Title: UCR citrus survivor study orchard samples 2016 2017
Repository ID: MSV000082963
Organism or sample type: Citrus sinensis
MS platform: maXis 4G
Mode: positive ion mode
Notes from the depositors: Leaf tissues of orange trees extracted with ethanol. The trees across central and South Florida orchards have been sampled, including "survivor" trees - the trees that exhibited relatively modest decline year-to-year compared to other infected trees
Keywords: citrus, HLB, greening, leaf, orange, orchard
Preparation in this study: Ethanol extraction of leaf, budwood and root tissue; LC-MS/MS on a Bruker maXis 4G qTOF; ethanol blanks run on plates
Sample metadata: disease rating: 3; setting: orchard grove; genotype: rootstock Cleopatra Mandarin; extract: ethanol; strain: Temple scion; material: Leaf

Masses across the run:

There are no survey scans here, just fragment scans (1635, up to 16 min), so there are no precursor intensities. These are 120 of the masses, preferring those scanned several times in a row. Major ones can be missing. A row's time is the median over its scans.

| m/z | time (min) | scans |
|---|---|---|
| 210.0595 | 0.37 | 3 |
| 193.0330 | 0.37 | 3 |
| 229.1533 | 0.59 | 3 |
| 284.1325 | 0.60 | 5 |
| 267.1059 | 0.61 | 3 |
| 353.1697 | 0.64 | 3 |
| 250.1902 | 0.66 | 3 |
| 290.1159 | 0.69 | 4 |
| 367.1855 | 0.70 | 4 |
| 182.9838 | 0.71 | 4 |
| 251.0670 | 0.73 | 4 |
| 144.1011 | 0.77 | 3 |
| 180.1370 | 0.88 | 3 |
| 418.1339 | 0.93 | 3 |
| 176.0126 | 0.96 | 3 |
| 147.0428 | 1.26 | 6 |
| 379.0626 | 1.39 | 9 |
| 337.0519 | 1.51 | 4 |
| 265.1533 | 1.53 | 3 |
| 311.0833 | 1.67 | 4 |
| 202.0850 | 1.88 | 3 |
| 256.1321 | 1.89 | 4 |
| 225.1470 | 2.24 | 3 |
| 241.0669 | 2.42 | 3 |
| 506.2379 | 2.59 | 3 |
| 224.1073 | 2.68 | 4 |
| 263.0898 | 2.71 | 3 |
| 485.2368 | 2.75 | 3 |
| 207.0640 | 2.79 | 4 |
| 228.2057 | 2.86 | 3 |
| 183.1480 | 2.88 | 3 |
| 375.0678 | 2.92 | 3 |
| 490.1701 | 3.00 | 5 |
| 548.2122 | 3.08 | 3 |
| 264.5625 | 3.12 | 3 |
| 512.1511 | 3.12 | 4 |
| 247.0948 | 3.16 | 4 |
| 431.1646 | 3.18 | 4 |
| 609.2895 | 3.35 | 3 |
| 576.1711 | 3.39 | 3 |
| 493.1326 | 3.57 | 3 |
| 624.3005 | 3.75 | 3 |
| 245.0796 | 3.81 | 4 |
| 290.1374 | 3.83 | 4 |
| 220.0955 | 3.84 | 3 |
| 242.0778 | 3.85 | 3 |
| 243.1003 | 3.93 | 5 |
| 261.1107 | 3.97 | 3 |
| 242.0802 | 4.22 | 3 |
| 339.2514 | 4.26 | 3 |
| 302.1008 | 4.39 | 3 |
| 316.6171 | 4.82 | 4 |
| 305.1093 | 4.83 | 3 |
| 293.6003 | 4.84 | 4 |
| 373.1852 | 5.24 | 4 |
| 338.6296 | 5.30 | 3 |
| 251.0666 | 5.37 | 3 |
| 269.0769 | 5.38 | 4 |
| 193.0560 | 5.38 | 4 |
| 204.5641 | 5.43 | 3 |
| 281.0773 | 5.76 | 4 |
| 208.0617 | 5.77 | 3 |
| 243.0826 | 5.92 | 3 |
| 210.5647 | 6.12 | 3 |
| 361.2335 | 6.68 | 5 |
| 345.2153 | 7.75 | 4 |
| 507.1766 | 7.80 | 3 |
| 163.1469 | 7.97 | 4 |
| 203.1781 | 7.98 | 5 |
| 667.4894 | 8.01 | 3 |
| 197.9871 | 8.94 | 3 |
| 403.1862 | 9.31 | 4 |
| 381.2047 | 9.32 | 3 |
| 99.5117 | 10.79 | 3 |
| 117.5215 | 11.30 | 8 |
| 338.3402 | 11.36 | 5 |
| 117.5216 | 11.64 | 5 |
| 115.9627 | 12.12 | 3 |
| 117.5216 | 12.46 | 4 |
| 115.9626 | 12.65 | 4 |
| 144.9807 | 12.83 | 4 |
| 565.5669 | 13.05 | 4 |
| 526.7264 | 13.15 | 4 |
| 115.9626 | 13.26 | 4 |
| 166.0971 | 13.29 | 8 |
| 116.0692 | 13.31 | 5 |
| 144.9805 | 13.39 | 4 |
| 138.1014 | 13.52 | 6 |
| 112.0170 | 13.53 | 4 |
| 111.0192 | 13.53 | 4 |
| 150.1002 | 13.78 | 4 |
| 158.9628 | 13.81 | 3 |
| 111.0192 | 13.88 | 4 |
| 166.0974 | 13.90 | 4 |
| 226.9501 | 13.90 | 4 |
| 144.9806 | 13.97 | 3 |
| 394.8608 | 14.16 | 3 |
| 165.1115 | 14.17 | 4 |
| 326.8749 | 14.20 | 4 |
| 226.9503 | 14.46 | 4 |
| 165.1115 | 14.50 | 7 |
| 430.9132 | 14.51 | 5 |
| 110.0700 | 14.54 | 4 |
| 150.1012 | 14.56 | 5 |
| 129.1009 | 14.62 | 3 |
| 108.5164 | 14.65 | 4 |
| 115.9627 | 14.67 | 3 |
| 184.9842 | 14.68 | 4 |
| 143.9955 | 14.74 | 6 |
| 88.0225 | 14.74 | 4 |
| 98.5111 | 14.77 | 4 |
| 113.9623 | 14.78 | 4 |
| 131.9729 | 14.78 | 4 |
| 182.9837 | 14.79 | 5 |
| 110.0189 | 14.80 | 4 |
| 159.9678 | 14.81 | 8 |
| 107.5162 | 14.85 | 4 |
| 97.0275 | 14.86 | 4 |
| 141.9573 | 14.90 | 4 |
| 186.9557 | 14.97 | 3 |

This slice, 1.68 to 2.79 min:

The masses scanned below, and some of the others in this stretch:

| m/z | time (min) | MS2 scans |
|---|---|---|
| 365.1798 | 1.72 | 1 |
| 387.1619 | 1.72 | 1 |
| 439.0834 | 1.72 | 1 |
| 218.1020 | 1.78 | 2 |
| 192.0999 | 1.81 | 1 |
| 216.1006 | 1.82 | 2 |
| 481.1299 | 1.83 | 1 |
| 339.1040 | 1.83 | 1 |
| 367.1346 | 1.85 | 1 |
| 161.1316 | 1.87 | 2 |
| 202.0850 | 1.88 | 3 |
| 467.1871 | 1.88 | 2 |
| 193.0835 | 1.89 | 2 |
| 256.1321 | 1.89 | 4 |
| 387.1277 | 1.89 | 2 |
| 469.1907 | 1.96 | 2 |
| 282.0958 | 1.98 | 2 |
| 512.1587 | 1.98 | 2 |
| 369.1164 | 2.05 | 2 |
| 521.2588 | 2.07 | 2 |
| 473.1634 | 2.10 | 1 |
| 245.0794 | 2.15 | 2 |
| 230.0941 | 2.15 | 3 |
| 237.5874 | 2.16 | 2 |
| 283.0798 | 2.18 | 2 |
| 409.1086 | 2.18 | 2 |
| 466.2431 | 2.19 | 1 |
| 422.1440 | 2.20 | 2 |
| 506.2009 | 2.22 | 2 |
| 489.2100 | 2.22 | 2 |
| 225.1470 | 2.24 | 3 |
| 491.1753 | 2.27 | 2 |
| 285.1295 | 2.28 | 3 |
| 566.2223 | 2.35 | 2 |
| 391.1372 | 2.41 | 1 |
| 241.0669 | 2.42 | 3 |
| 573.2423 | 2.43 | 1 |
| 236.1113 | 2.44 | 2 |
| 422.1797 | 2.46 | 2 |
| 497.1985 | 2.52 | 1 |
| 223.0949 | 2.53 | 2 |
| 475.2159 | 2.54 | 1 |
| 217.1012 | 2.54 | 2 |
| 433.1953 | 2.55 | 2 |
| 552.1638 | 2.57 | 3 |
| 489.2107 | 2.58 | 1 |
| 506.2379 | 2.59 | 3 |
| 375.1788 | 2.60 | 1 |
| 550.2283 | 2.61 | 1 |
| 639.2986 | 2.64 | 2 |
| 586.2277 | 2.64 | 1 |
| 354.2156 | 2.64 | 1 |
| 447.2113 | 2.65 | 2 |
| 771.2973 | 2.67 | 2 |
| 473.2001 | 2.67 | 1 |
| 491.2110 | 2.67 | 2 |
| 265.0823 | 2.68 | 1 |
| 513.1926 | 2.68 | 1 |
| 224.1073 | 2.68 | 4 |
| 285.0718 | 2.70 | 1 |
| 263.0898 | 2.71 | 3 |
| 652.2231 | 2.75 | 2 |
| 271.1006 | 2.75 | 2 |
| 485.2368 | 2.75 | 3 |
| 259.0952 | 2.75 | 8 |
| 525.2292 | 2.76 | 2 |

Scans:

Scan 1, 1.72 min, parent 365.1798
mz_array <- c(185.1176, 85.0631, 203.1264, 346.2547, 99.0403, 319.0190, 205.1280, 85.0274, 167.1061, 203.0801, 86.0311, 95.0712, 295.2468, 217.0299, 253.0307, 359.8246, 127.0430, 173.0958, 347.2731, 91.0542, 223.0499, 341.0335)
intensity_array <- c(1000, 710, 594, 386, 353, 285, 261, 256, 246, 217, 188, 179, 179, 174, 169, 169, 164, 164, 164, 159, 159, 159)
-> Best ion formula, uncertain: C16H29O9+.

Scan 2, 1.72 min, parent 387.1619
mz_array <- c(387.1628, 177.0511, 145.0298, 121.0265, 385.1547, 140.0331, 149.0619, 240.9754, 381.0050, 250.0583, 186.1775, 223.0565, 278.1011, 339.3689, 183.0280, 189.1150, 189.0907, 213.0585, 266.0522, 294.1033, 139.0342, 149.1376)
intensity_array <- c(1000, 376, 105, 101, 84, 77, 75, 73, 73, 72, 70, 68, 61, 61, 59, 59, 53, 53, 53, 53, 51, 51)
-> By mass alone: 149.1376 C5H17N4O+, 140.0331 C6H6NO3+.

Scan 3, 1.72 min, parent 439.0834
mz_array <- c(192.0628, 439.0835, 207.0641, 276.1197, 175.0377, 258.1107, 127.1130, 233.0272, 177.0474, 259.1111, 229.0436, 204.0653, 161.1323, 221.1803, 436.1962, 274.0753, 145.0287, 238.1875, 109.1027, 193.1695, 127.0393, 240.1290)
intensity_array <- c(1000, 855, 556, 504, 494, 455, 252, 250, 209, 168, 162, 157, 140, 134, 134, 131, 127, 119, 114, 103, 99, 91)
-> Tentative formulas, best first: C15H23N2O9S2+, score 0.12. By mass alone: 161.1323 C12H17+.

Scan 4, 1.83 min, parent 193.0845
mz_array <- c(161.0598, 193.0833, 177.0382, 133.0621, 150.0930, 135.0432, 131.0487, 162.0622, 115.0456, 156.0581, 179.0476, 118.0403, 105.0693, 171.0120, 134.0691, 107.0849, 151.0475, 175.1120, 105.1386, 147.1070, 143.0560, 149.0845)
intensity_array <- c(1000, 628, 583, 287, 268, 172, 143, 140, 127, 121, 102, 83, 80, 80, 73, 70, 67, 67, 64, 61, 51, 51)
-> Best ion formula, uncertain: C11H13O3+.

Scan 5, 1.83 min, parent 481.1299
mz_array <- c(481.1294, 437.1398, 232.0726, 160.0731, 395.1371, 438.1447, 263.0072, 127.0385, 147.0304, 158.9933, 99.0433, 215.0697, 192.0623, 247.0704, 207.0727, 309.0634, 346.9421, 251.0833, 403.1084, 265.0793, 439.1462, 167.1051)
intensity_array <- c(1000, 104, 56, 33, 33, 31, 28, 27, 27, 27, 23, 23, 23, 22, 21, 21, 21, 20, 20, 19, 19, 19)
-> Best ion formula, uncertain: C22H25O12+. This scan alone may not settle the call.

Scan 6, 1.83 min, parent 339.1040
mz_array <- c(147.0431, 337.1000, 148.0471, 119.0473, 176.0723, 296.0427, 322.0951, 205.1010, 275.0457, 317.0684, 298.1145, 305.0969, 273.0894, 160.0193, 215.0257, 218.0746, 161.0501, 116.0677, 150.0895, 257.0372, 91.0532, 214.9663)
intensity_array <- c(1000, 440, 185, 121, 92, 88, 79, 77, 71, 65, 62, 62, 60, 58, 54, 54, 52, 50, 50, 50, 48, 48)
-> Best ion formula, uncertain: C16H19O8+. This scan alone may not settle the call. Estimated probability 0.58.
Assigned peaks:
- 147.0431 C9H7O2+
- 119.0473 C8H7O+
- 91.0532 C7H7+

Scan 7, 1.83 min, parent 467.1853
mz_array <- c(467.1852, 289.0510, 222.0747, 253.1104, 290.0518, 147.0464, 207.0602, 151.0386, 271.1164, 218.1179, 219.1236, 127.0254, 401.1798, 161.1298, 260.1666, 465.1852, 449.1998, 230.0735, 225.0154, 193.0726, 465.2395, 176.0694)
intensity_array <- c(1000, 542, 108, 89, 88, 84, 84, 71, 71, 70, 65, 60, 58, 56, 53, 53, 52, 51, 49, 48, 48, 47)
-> Best ion formula, uncertain: C21H32NaO10+. This scan alone may not settle the call. Estimated probability 0.69.
Assigned peaks:
- 467.1852 precursor
- 401.1798 C19H29O9+
- 271.1164 C13H19O6+
- 207.0602 C9H12NaO4+
- 151.0386 C8H7O3+

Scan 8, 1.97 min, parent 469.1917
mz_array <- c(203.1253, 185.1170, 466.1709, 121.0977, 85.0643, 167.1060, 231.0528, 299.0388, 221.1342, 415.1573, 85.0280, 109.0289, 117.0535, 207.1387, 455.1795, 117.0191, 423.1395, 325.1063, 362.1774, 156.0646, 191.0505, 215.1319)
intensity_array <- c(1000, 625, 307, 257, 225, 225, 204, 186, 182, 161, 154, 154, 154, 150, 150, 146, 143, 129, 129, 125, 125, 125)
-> Losses from the precursor: 3 H2O to 415.1573. By mass alone: 117.0535 C5H9O3+, 85.0280 C4H5O2+.

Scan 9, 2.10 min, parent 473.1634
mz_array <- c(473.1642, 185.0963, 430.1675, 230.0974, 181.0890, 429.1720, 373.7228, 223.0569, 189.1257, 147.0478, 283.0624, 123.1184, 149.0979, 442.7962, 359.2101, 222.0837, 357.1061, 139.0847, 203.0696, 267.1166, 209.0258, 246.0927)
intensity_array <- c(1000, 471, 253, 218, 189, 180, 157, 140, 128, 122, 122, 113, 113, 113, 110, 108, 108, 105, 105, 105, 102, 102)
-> Losses from the precursor: CO2 to 429.1720.

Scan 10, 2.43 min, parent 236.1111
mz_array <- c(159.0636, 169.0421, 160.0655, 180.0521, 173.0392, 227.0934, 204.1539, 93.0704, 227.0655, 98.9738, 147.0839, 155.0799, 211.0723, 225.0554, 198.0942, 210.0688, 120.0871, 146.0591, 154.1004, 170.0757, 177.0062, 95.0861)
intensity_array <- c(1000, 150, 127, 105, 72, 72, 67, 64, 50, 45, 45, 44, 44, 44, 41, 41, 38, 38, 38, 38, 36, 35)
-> Likely triacetin, CC(=O)OCC(COC(C)=O)OC(C)=O (C9H14O6, [M+NH4]+). This scan alone may not settle the call. Estimated probability 0.84.
Assigned peaks:
- 198.0942 C6H16NO6+
- 159.0636 C7H11O4+
- 93.0704 C7H9+
Structure candidates for C9H14O6 [M+NH4]+, most likely first:
- 0.84 triacetin, CC(=O)OCC(COC(C)=O)OC(C)=O
- 0.16 none of these

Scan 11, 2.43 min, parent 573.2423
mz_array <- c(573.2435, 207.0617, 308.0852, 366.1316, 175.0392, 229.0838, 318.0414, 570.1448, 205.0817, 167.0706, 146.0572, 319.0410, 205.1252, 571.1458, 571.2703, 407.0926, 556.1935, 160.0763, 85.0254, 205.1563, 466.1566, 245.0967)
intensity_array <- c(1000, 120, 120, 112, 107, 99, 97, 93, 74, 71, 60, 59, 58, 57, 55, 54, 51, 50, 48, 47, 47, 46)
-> Best ion formula, uncertain: C29H37N2O10+. This scan alone may not settle the call. Estimated probability 0.73.
Assigned peaks:
- 573.2435 precursor
- 407.0926 C19H19O10+
- 366.1316 C21H20NO5+
- 318.0414 C11H12NO10+
- 245.0967 C6H17N2O8+
- 229.0838 C14H13O3+
- 205.1563 C14H21O+
- 205.0817 C7H13N2O5+
- 175.0392 C10H7O3+

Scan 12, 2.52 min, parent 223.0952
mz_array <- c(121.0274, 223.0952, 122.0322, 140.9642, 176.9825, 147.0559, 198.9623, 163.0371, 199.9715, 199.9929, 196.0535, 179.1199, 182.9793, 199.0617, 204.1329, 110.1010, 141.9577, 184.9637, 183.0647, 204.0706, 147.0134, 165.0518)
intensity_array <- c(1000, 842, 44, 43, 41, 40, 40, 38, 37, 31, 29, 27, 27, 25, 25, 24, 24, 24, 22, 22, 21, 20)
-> Ion C12H15O4+, likely [M+H]+ of C12H14O4; structure open. This scan alone may not settle the call. Estimated probability 0.83.
Assigned peaks:
- 223.0952 precursor
- 121.0274 C7H5O2+

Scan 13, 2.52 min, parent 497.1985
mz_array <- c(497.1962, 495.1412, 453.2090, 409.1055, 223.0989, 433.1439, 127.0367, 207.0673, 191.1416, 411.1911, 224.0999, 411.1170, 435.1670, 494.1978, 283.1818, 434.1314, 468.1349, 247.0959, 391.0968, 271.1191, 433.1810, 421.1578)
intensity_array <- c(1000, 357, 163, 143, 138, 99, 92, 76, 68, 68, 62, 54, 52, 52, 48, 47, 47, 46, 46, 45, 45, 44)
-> Best ion formula, uncertain: C22H34NaO11+. This scan alone may not settle the call.

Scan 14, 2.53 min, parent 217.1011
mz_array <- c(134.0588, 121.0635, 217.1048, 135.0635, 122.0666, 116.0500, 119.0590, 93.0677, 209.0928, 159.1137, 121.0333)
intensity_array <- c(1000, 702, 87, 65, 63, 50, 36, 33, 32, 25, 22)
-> Tentative formulas, best first: C9H17N2O2S+, score 0.30.

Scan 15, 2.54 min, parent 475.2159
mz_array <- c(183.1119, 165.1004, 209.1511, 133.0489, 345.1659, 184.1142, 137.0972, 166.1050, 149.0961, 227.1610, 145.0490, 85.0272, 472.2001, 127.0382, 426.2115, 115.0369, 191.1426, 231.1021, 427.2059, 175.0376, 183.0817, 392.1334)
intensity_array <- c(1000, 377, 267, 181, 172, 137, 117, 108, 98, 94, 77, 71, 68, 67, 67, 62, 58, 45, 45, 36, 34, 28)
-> Best ion formula, uncertain: C22H35O11+. This scan alone may not settle the call. Some main peaks are unassigned, so the spectrum may be mixed.

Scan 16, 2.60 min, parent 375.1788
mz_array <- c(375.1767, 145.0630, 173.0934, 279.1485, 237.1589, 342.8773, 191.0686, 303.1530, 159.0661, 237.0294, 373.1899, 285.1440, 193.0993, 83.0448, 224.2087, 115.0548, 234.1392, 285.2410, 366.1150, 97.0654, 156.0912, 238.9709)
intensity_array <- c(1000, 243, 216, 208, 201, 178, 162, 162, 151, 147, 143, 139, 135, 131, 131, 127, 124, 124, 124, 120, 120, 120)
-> Best ion formula, uncertain: C21H27O6+. This scan alone may not settle the call.

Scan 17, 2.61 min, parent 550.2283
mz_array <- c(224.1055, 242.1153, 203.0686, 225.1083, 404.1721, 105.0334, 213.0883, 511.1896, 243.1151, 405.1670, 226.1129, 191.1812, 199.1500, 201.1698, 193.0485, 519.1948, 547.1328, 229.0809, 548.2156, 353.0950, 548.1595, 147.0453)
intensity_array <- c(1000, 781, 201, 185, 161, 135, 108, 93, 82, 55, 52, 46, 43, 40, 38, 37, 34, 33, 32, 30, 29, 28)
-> Best ion formula, uncertain: C27H36NO11+. This scan alone may not settle the call. Estimated probability 0.80.
Assigned peaks:
- 405.1670 C25H25O5+
- 243.1151 C19H15+
- 242.1153 C15H16NO2+
- 224.1055 C15H14NO+
- 213.0883 C14H13O2+
- 203.0686 C12H11O3+
- 105.0334 C7H5O+

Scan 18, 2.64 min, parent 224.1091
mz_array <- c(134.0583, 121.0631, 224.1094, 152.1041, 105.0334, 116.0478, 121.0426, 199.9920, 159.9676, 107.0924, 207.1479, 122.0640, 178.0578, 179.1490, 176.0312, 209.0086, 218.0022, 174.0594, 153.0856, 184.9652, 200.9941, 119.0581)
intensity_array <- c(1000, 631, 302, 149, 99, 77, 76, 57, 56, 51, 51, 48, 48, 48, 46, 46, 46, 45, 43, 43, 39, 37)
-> Ion C12H18NOS+, likely [M+H]+ of C12H17NOS; structure open. This scan alone may not settle the call. Estimated probability 0.80.
Assigned peaks:
- 224.1094 precursor
- 134.0583 C8H8NO+
- 121.0631 C8H9O+
- 116.0478 C8H6N+
- 105.0334 C7H5O+

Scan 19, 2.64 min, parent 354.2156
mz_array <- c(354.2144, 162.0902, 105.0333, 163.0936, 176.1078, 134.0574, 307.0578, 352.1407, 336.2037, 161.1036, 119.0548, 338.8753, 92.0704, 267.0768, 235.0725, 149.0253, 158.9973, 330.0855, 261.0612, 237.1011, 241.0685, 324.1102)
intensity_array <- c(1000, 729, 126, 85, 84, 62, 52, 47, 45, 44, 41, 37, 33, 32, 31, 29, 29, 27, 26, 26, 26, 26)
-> Ion C21H28N3O2+, likely [M+H]+ of C21H27N3O2; structure open. Estimated probability 0.81.
Assigned peaks:
- 354.2144 precursor
- 336.2037 C21H26N3O+
- 162.0902 C10H12NO+
- 105.0333 C7H5O+
- 92.0704 C3H10NO2+
Structure candidates for C21H27N3O2 [M+H]+, most likely first:
- 0.38 N-[4-(3-benzamidopropylamino)butyl]benzamide, O=C(NCCCCNCCCNC(=O)c1ccccc1)c1ccccc1
- 0.20 N-[4-[3-aminopropyl(benzoyl)amino]butyl]benzamide, NCCCN(CCCCNC(=O)c1ccccc1)C(=O)c1ccccc1
- 0.03 N-[3-[4-(4-methoxyphenyl)piperazin-1-yl]propyl]benzamide, COc1ccc(N2CCN(CCCNC(=O)c3ccccc3)CC2)cc1
- 0.39 none of these

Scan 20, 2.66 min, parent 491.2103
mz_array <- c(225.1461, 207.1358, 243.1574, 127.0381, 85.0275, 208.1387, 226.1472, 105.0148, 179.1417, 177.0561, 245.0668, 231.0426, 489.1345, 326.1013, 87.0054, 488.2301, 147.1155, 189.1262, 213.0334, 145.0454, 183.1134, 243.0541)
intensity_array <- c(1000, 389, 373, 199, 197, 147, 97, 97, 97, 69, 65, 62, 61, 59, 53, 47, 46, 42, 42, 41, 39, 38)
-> Best ion formula, uncertain: C22H35O12+. This scan alone may not settle the call. Estimated probability 0.82.
Assigned peaks:
- 243.1574 C13H23O4+
- 225.1461 C13H21O3+
- 207.1358 C13H19O2+
- 189.1262 C13H17O+
- 179.1417 C12H19O+
- 147.1155 C11H15+
- 127.0381 C6H7O3+
- 85.0275 C4H5O2+

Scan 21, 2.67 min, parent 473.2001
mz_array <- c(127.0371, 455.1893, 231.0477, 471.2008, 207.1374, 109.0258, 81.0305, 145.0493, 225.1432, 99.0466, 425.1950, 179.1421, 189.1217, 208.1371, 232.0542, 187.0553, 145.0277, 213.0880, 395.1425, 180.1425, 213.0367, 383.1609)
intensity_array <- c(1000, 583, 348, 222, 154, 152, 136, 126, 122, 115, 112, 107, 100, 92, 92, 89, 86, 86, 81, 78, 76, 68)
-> Best ion formula, uncertain: C22H33O11+. Estimated probability 0.60.
Assigned peaks:
- 455.1893 C22H31O10+
- 231.0477 C9H11O7+
- 213.0880 C14H13O2+
- 213.0367 C9H9O6+
- 207.1374 C13H19O2+
- 179.1421 C12H19O+
- 145.0493 C6H9O4+
- 145.0277 C9H5O2+
- 127.0371 C6H7O3+

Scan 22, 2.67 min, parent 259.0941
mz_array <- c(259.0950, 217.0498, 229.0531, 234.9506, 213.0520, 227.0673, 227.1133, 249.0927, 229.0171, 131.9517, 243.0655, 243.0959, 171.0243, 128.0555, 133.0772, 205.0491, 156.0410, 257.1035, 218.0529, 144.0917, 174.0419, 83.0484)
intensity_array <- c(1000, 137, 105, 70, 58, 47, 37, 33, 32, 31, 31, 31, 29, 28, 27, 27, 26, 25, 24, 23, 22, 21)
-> Ion formula C15H15O4+; adduct and structure open. This scan alone may not settle the call.

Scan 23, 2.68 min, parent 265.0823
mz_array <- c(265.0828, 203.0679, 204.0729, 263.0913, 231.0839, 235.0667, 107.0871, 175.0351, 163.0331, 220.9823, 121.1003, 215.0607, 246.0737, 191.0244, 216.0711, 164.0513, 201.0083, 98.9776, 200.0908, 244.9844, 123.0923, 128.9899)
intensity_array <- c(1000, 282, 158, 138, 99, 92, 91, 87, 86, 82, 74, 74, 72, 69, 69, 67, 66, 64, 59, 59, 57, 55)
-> Best ion formula, uncertain: C15H14NaO3+. Another ion of the same compound would help confirm this.

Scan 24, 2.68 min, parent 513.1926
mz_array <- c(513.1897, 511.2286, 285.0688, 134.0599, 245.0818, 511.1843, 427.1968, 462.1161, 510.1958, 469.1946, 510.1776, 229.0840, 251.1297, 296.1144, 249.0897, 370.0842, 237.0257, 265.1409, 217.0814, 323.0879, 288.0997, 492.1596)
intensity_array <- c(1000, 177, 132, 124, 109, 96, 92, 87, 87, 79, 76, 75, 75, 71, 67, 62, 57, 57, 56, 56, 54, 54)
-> Best ion formula, uncertain: C22H34NaO12+. This scan alone may not settle the call.

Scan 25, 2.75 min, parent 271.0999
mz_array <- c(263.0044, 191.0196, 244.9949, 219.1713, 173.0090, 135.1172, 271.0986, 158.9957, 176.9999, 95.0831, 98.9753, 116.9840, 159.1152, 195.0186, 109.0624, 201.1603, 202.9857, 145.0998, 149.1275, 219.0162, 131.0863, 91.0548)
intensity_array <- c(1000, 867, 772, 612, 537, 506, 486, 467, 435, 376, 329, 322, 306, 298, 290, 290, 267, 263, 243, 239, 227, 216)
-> By mass alone: 135.1172 C10H15+.

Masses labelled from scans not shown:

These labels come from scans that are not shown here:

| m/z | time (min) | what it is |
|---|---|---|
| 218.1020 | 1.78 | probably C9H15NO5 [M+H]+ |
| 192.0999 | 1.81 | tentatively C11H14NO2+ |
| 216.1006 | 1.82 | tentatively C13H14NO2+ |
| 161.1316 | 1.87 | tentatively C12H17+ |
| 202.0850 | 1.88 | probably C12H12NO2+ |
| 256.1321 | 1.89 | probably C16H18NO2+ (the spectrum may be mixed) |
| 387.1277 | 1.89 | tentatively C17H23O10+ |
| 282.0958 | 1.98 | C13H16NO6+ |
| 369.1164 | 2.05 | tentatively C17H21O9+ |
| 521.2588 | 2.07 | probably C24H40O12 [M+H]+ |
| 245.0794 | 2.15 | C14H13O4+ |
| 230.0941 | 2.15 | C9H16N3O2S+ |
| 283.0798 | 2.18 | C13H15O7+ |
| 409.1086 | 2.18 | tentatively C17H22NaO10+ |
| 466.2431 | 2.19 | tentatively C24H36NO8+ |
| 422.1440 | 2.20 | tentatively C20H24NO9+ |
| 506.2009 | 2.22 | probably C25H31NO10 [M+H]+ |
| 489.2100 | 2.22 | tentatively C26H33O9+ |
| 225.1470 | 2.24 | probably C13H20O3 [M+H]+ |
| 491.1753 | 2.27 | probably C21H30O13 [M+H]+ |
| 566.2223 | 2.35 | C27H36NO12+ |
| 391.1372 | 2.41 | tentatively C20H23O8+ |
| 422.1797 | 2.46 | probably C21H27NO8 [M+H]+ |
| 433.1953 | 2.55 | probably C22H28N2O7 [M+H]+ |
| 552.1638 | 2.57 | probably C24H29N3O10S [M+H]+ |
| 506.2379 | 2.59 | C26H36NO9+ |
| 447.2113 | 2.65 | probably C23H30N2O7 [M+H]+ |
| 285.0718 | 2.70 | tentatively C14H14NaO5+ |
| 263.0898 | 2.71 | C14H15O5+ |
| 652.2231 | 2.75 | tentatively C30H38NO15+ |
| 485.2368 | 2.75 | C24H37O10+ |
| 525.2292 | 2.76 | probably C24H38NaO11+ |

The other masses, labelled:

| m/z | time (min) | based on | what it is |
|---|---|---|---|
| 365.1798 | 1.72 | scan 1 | tentatively C16H29O9+ |
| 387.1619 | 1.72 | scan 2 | unknown |
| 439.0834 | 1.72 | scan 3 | unknown |
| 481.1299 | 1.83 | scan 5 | tentatively C22H25O12+ |
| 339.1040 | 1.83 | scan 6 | tentatively C16H19O8+ |
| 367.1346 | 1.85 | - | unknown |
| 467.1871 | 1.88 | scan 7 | tentatively C21H32NaO10+ |
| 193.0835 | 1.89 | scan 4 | tentatively C11H13O3+ |
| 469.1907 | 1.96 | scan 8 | unknown |
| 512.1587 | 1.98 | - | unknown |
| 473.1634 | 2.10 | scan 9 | unknown |
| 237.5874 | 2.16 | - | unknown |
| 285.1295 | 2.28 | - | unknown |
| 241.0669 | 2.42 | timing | probably [M+Na]+ of the molecule that gives 236.1113 (likely triacetin) |
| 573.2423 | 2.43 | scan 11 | tentatively C29H37N2O10+ |
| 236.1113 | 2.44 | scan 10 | likely triacetin, C9H14O6 [M+NH4]+ |
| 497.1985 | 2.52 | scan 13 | tentatively C22H34NaO11+ |
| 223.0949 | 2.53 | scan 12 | probably C12H14O4 [M+H]+ |
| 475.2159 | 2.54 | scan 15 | tentatively C22H35O11+ (the spectrum may be mixed) |
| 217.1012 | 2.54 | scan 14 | unknown |
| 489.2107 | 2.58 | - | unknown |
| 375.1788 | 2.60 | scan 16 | tentatively C21H27O6+ |
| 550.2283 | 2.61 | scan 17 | tentatively C27H36NO11+ |
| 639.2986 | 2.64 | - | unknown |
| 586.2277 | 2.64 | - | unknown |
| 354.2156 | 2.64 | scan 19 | probably C21H27N3O2 [M+H]+ |
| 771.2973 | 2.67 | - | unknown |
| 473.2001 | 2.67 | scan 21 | tentatively C22H33O11+ |
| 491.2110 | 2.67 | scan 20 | tentatively C22H35O12+ |
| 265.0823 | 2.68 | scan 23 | tentatively C15H14NaO3+ |
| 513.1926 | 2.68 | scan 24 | tentatively C22H34NaO12+ |
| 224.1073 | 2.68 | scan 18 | probably C12H17NOS [M+H]+ |
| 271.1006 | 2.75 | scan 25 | unknown |
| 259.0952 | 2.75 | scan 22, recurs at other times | probably C15H15O4+ (perhaps background, or a peak's tail) |

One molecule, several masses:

- At 2.44 min, 2 masses probably come from one molecule, likely triacetin (C9H14O6): 236.1113 [M+NH4]+ and 241.0669 [M+Na]+.